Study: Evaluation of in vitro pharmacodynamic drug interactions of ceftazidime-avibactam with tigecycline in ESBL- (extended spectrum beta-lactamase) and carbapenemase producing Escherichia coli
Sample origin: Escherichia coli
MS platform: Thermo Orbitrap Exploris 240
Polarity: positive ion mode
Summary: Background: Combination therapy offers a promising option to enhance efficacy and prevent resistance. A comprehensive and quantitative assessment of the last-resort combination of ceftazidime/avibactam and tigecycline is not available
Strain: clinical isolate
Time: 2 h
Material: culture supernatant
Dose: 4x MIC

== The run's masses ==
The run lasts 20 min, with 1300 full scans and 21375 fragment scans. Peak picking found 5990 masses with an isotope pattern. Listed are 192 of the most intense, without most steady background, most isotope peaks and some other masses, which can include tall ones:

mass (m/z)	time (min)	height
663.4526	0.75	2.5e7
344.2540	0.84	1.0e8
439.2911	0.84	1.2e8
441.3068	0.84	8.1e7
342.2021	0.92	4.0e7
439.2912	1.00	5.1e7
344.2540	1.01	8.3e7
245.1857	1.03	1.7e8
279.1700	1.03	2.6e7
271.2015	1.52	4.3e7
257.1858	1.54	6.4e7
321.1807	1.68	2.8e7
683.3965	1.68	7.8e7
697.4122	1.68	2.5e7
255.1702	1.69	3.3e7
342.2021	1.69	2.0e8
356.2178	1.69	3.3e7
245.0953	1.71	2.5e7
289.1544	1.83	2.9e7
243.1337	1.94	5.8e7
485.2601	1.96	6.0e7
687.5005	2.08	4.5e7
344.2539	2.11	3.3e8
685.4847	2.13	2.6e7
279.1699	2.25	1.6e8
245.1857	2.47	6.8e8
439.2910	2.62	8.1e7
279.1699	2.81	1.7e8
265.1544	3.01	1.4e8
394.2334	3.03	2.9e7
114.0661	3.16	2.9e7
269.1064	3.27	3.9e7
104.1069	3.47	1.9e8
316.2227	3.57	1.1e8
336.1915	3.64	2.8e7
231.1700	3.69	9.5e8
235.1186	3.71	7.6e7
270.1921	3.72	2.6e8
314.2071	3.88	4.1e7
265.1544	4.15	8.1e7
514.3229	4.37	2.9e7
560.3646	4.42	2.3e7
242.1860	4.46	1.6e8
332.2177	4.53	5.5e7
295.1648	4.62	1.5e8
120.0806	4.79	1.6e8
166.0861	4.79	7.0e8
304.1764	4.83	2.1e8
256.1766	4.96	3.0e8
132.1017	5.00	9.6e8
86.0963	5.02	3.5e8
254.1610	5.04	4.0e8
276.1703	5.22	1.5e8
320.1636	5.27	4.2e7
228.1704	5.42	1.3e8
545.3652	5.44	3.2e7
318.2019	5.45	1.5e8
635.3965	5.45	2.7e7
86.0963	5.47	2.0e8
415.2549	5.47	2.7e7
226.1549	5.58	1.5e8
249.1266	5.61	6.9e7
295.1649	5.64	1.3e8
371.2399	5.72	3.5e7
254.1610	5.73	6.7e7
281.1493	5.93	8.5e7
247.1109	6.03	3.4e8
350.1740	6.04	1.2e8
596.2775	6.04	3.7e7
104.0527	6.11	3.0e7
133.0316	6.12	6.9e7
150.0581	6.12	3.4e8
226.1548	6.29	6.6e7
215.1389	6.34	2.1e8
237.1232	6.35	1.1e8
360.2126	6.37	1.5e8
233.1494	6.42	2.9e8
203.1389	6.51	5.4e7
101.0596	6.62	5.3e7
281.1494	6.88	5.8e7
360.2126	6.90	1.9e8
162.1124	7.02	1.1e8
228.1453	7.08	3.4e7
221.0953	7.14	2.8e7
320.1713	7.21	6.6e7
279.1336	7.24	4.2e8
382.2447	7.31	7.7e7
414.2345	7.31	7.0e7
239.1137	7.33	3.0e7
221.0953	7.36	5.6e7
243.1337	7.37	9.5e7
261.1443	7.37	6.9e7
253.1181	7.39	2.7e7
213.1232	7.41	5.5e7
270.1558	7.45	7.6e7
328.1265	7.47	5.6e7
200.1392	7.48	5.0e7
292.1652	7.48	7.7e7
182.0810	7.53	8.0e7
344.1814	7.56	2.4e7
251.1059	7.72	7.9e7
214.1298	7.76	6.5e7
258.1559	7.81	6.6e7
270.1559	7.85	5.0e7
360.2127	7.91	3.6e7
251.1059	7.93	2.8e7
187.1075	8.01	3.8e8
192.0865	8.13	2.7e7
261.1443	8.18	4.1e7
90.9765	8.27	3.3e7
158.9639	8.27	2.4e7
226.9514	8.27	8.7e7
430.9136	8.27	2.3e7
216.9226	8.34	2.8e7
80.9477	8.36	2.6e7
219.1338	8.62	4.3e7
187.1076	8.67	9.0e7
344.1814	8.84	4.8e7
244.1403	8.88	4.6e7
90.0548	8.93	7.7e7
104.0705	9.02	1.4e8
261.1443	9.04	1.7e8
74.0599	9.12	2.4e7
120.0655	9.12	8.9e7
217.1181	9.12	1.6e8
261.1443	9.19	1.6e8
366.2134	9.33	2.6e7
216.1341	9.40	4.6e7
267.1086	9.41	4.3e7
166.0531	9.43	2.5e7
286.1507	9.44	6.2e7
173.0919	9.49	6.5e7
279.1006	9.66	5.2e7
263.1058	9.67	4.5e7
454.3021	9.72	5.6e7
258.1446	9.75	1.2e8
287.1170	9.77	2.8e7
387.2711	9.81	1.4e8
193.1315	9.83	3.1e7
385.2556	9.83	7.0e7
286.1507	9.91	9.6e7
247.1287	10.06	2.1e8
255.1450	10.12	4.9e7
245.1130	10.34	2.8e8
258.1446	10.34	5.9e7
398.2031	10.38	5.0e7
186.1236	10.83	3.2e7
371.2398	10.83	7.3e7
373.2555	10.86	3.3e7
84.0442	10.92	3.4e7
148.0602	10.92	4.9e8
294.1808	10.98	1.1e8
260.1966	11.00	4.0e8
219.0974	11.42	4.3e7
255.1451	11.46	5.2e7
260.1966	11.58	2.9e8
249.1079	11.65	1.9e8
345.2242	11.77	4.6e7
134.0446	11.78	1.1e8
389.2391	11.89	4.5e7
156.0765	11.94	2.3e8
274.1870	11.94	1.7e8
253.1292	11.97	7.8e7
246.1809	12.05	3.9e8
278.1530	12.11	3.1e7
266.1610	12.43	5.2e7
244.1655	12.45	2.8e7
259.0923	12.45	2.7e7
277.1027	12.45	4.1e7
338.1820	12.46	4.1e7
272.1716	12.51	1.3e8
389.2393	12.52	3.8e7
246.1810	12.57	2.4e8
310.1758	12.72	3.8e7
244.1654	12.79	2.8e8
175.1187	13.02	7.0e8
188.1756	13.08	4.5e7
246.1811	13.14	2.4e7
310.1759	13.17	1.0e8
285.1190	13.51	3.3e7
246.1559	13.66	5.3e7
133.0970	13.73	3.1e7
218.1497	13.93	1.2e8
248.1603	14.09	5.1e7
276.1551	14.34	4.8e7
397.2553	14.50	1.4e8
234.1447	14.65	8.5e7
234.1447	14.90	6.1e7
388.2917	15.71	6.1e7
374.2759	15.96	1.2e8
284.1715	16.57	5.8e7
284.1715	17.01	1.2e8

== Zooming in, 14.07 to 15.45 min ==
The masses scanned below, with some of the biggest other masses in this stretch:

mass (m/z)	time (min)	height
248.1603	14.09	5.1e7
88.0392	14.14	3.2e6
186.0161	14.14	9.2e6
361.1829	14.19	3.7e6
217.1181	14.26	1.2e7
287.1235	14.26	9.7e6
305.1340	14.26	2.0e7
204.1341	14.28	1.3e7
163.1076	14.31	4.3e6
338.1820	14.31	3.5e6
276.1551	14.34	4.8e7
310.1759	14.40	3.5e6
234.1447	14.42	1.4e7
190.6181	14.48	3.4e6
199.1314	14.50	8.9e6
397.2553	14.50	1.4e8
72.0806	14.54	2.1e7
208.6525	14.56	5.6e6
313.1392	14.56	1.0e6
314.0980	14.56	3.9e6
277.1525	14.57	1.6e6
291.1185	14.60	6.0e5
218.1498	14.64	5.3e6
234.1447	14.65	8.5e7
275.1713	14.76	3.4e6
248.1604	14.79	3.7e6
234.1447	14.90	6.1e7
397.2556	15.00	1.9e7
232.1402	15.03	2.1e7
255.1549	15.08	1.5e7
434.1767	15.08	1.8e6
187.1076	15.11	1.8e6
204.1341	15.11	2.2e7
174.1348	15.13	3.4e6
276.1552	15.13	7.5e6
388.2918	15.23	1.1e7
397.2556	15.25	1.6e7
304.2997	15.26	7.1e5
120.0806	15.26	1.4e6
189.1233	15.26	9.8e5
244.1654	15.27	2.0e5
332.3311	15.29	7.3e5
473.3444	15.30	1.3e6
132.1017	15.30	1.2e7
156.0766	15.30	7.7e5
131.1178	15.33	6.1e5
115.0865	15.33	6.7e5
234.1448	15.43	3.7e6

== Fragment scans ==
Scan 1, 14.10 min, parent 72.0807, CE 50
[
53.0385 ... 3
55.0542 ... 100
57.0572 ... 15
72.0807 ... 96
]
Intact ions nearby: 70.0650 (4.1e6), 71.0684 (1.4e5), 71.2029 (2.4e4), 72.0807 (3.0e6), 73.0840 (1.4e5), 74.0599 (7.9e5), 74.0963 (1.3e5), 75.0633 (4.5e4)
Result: Precursor loses NH3 to 55.0542. Ion formula C4H10N+; adduct and structure open.

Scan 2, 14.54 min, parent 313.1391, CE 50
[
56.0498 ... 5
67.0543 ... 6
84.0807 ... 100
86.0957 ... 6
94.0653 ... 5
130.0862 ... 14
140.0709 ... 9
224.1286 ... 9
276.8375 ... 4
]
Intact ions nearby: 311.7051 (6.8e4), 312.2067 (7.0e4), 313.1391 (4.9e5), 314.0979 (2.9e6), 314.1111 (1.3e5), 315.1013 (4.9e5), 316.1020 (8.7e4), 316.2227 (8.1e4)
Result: Fragments: 224.1286 C12H18NO3+, 140.0709 C7H10NO2+, 130.0862 C6H12NO2+, 84.0807 C5H10N+. Ion formula C14H21N2O6+; adduct and structure open. Likely class: Carboxylic acids and derivatives.

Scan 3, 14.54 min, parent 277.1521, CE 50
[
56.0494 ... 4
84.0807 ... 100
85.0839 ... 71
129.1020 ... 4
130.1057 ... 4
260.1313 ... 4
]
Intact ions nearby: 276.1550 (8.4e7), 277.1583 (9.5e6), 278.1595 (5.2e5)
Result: Ion formula C13H22N2NaO3+; adduct and structure open. Another ion of the same compound would help confirm this.

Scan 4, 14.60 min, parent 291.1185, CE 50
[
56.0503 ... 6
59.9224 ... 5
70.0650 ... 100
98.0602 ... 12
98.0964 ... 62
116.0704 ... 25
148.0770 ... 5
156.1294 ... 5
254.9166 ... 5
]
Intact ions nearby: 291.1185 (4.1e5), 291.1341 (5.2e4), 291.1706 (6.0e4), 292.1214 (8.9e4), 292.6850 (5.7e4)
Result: Assigned ions: 116.0704 C5H10NO2+, 98.0964 C6H12N+, 70.0650 C4H8N+. Level 4: C11H18N2O7 | [M+H]+.

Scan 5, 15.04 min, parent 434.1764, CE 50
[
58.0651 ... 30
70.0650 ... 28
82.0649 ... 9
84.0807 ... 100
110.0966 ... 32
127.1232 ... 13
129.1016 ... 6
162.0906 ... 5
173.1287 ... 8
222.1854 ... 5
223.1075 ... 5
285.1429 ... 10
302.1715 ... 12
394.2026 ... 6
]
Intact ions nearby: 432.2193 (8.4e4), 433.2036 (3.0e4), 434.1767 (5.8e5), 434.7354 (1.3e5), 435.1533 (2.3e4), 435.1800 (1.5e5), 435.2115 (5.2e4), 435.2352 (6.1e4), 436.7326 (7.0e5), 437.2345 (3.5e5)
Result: Fragment formulas: 302.1715 C13H24N3O5+, 127.1232 C7H15N2+, 110.0966 C7H12N+, 84.0807 C5H10N+, 70.0650 C4H8N+, 58.0651 C3H8N+. Formula only (level 4): C17H27N3O10, [M+H]+.

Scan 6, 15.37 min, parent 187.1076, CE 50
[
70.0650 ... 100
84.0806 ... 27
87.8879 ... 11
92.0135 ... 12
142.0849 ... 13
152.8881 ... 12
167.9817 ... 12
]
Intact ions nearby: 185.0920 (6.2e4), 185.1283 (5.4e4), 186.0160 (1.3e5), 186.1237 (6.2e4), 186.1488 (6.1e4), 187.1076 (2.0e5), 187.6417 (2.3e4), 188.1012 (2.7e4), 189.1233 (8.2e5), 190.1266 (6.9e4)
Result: Peaks explained: 84.0806 C5H10N+, 70.0650 C4H8N+. Ion formula C8H15N2O3+; adduct and structure open. May be an in-source fragment.

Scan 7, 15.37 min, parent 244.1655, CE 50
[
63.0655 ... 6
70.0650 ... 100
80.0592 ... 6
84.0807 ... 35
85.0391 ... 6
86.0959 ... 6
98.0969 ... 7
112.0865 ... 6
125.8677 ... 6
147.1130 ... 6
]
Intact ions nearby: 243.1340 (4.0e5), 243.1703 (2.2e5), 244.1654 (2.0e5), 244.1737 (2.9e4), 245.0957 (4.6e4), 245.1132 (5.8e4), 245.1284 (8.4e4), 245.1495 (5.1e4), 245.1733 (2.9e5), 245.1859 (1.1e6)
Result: Fragment formulas: 147.1130 C6H15N2O2+, 112.0865 C5H10N3+, 98.0969 C6H12N+, 85.0391 C3H5N2O+, 84.0807 C5H10N+, 70.0650 C4H8N+. C11H22N3O3+; most likely C11H21N3O3 as [M+H]+. No structure assigned. Likely class: Carboxylic acids and derivatives.
Structure candidates for C11H21N3O3 [M+H]+, most likely first:
  Lysylproline, NCCCCC(N)C(=O)N1CCCC1C(=O)O 16%
  prolyllysine, NCCCCC(NC(=O)C1CCCN1)C(=O)O 14%
  none of these 70%

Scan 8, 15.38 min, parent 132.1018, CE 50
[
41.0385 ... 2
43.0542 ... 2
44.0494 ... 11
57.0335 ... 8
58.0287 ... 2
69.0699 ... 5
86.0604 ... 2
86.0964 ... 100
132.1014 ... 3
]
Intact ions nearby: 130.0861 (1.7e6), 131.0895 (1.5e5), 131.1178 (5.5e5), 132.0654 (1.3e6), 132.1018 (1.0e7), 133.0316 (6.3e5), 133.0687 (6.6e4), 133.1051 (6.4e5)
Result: Assigned ions: 86.0964 C5H12N+, 69.0699 C5H9+, 44.0494 C2H6N+. Tentative: Leucine (C6H13NO2, [M+H]+), CC(C)CC(N)C(=O)O, or a close isomer. Alternative with the same formula: Norleucine (CCCCC(N)C(=O)O). Belongs to Carboxylic acids and derivatives.

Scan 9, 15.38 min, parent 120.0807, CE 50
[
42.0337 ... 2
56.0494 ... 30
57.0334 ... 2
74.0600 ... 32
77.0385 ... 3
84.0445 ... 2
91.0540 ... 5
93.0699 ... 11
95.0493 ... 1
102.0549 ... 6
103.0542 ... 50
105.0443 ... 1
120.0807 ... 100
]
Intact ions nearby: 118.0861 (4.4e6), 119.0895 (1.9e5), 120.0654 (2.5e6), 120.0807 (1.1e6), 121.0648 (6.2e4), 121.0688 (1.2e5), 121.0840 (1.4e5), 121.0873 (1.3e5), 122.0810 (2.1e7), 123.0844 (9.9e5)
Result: Assigned ions: 103.0542 C8H7+, 93.0699 C7H9+, 91.0540 C7H7+, 56.0494 C3H6N+. Ion formula C8H10N+; adduct and structure open. May be an in-source fragment.

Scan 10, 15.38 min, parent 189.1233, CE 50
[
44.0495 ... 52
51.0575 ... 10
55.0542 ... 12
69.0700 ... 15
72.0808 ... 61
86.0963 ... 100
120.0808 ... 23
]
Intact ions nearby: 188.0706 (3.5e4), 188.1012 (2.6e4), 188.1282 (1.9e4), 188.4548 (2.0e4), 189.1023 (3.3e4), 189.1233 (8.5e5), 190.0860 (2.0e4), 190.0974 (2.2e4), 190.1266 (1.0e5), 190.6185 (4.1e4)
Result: Assigned product ions: 86.0963 C5H12N+, 72.0808 C4H10N+, 44.0495 C2H6N+. Ion formula C8H17N2O3+; adduct and structure open. Likely class: Carboxylic acids and derivatives. May be an in-source fragment.

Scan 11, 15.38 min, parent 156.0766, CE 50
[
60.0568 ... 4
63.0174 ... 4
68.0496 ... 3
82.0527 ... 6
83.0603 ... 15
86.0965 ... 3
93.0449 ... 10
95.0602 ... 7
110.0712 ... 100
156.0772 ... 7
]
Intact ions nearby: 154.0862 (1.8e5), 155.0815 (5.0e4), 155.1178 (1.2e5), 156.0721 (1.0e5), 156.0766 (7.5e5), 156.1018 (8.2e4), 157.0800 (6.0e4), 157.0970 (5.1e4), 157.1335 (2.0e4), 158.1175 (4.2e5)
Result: Peaks explained: 110.0712 C5H8N3+, 95.0602 C5H7N2+, 93.0449 C5H5N2+, 83.0603 C4H7N2+. histidine, C6H9N3O2, [M+H]+, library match (level 2). SMILES NC(Cc1cnc[nH]1)C(=O)O. Belongs to Carboxylic acids and derivatives.

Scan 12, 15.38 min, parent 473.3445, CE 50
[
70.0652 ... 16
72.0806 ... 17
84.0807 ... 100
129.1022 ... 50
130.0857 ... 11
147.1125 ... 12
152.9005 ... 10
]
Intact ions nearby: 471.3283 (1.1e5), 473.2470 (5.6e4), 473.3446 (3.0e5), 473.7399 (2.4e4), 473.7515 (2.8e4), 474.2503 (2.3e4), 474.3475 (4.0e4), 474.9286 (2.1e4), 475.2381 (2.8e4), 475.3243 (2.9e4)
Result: Assigned ions: 147.1125 C6H15N2O2+, 130.0857 C6H12NO2+, 129.1022 C6H13N2O+, 84.0807 C5H10N+, 72.0806 C4H10N+, 70.0652 C4H8N+. Ion formula probably C22H45N6O5+.

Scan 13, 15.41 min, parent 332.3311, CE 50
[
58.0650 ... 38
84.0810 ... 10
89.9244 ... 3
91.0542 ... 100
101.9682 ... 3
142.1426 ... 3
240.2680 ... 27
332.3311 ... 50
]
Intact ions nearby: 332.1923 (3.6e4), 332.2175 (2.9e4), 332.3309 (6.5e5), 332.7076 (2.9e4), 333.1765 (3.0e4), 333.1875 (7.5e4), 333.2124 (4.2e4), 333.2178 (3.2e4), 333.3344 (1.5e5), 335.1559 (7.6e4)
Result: Fragment formulas: 240.2680 C16H34N+, 91.0542 C7H7+, 58.0650 C3H8N+. Ion formula C23H42N+; adduct and structure open. Likely class: Benzene and substituted derivatives.

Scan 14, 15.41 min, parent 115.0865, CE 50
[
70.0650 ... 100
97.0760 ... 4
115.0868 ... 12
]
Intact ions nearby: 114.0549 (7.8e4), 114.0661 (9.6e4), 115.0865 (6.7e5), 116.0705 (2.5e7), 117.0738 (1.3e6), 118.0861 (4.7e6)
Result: Ion formula C5H11N2O+; adduct and structure open. Likely class: Carboxylic acids and derivatives. May be an in-source fragment.

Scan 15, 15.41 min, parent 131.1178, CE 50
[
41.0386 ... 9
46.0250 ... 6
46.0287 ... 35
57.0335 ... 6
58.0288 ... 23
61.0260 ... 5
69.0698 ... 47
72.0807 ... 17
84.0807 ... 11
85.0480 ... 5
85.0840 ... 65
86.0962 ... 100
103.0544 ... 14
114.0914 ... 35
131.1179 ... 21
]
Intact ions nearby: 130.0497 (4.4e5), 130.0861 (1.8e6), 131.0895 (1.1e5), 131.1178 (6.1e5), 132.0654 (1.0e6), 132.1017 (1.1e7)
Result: Fragments: 114.0914 C6H12NO+, 86.0962 C5H12N+, 69.0698 C5H9+, 46.0287 CH4NO+. C6H15N2O+; most likely C6H14N2O as [M+H]+. No structure assigned. Likely class: Carboxylic acids and derivatives.
Structure candidates for C6H14N2O [M+H]+, most likely first:
  N-(5-aminopentyl)formamide, NCCCCCNC=O 45%
  none of these 55%

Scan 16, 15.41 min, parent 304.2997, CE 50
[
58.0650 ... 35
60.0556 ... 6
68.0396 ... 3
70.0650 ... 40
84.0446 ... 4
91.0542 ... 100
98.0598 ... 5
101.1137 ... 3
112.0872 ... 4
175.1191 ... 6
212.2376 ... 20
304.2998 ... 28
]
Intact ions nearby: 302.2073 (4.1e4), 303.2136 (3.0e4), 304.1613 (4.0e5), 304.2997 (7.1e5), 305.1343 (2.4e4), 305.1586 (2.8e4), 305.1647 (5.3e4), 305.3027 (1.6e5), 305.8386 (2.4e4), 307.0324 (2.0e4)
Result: Peaks explained: 212.2376 C14H30N+, 91.0542 C7H7+, 70.0650 C4H8N+, 58.0650 C3H8N+. Ion formula C21H38N+; adduct and structure open. Likely class: Benzene and substituted derivatives.

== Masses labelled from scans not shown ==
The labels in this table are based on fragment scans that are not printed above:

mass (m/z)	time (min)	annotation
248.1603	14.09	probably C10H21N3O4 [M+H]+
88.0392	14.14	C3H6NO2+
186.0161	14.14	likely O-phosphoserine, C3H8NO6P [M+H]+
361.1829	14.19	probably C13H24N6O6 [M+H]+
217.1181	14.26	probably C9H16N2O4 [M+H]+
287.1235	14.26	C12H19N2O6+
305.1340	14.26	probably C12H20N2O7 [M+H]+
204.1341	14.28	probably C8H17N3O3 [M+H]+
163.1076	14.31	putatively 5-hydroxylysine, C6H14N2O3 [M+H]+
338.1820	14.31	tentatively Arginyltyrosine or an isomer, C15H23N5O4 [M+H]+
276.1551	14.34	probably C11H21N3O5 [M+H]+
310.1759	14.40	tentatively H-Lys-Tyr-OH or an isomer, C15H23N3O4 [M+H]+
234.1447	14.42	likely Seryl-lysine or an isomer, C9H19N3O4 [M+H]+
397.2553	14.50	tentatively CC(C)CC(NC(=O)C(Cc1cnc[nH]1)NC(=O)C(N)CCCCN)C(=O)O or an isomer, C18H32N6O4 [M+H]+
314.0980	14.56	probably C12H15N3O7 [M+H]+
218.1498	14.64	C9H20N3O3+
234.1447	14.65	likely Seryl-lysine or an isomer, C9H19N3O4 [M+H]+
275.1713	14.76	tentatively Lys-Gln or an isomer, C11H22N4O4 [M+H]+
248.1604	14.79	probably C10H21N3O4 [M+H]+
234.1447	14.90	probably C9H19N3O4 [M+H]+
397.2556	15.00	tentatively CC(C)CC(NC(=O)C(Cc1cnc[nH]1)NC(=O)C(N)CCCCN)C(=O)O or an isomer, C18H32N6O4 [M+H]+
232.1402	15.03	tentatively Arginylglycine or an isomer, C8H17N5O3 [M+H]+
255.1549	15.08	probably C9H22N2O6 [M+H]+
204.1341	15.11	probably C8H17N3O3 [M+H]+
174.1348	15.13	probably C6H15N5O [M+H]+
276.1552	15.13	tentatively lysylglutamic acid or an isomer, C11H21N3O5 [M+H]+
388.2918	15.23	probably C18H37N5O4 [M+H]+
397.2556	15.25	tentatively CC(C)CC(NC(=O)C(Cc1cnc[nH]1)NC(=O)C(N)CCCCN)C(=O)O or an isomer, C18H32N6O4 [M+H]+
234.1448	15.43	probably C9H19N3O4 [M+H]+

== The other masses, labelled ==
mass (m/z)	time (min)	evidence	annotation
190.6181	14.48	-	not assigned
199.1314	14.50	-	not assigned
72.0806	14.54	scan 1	C4H10N+
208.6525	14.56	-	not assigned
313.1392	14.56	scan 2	C14H21N2O6+
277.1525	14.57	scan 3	probably C13H22N2NaO3+
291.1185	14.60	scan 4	probably C11H18N2O7 [M+H]+
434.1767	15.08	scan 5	probably C17H27N3O10 [M+H]+
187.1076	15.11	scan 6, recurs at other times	C8H15N2O3+ (perhaps background, or a peak's tail)
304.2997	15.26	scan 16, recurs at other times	C21H38N+ (perhaps background, or a peak's tail)
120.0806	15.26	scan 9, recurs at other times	C8H10N+ (perhaps background, or a peak's tail)
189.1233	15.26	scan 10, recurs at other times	C8H17N2O3+ (perhaps background, or a peak's tail)
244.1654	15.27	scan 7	probably C11H21N3O3 [M+H]+
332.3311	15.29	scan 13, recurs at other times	C23H42N+ (perhaps background, or a peak's tail)
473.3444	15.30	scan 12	tentatively C22H45N6O5+
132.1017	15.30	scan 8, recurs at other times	tentatively Leucine or an isomer, C6H13NO2 [M+H]+ (perhaps background, or a peak's tail)
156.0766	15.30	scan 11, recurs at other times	putatively histidine, C6H9N3O2 [M+H]+ (perhaps background, or a peak's tail)
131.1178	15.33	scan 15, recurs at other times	probably C6H14N2O [M+H]+ (perhaps background, or a peak's tail)
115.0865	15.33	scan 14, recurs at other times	C5H11N2O+ (perhaps background, or a peak's tail)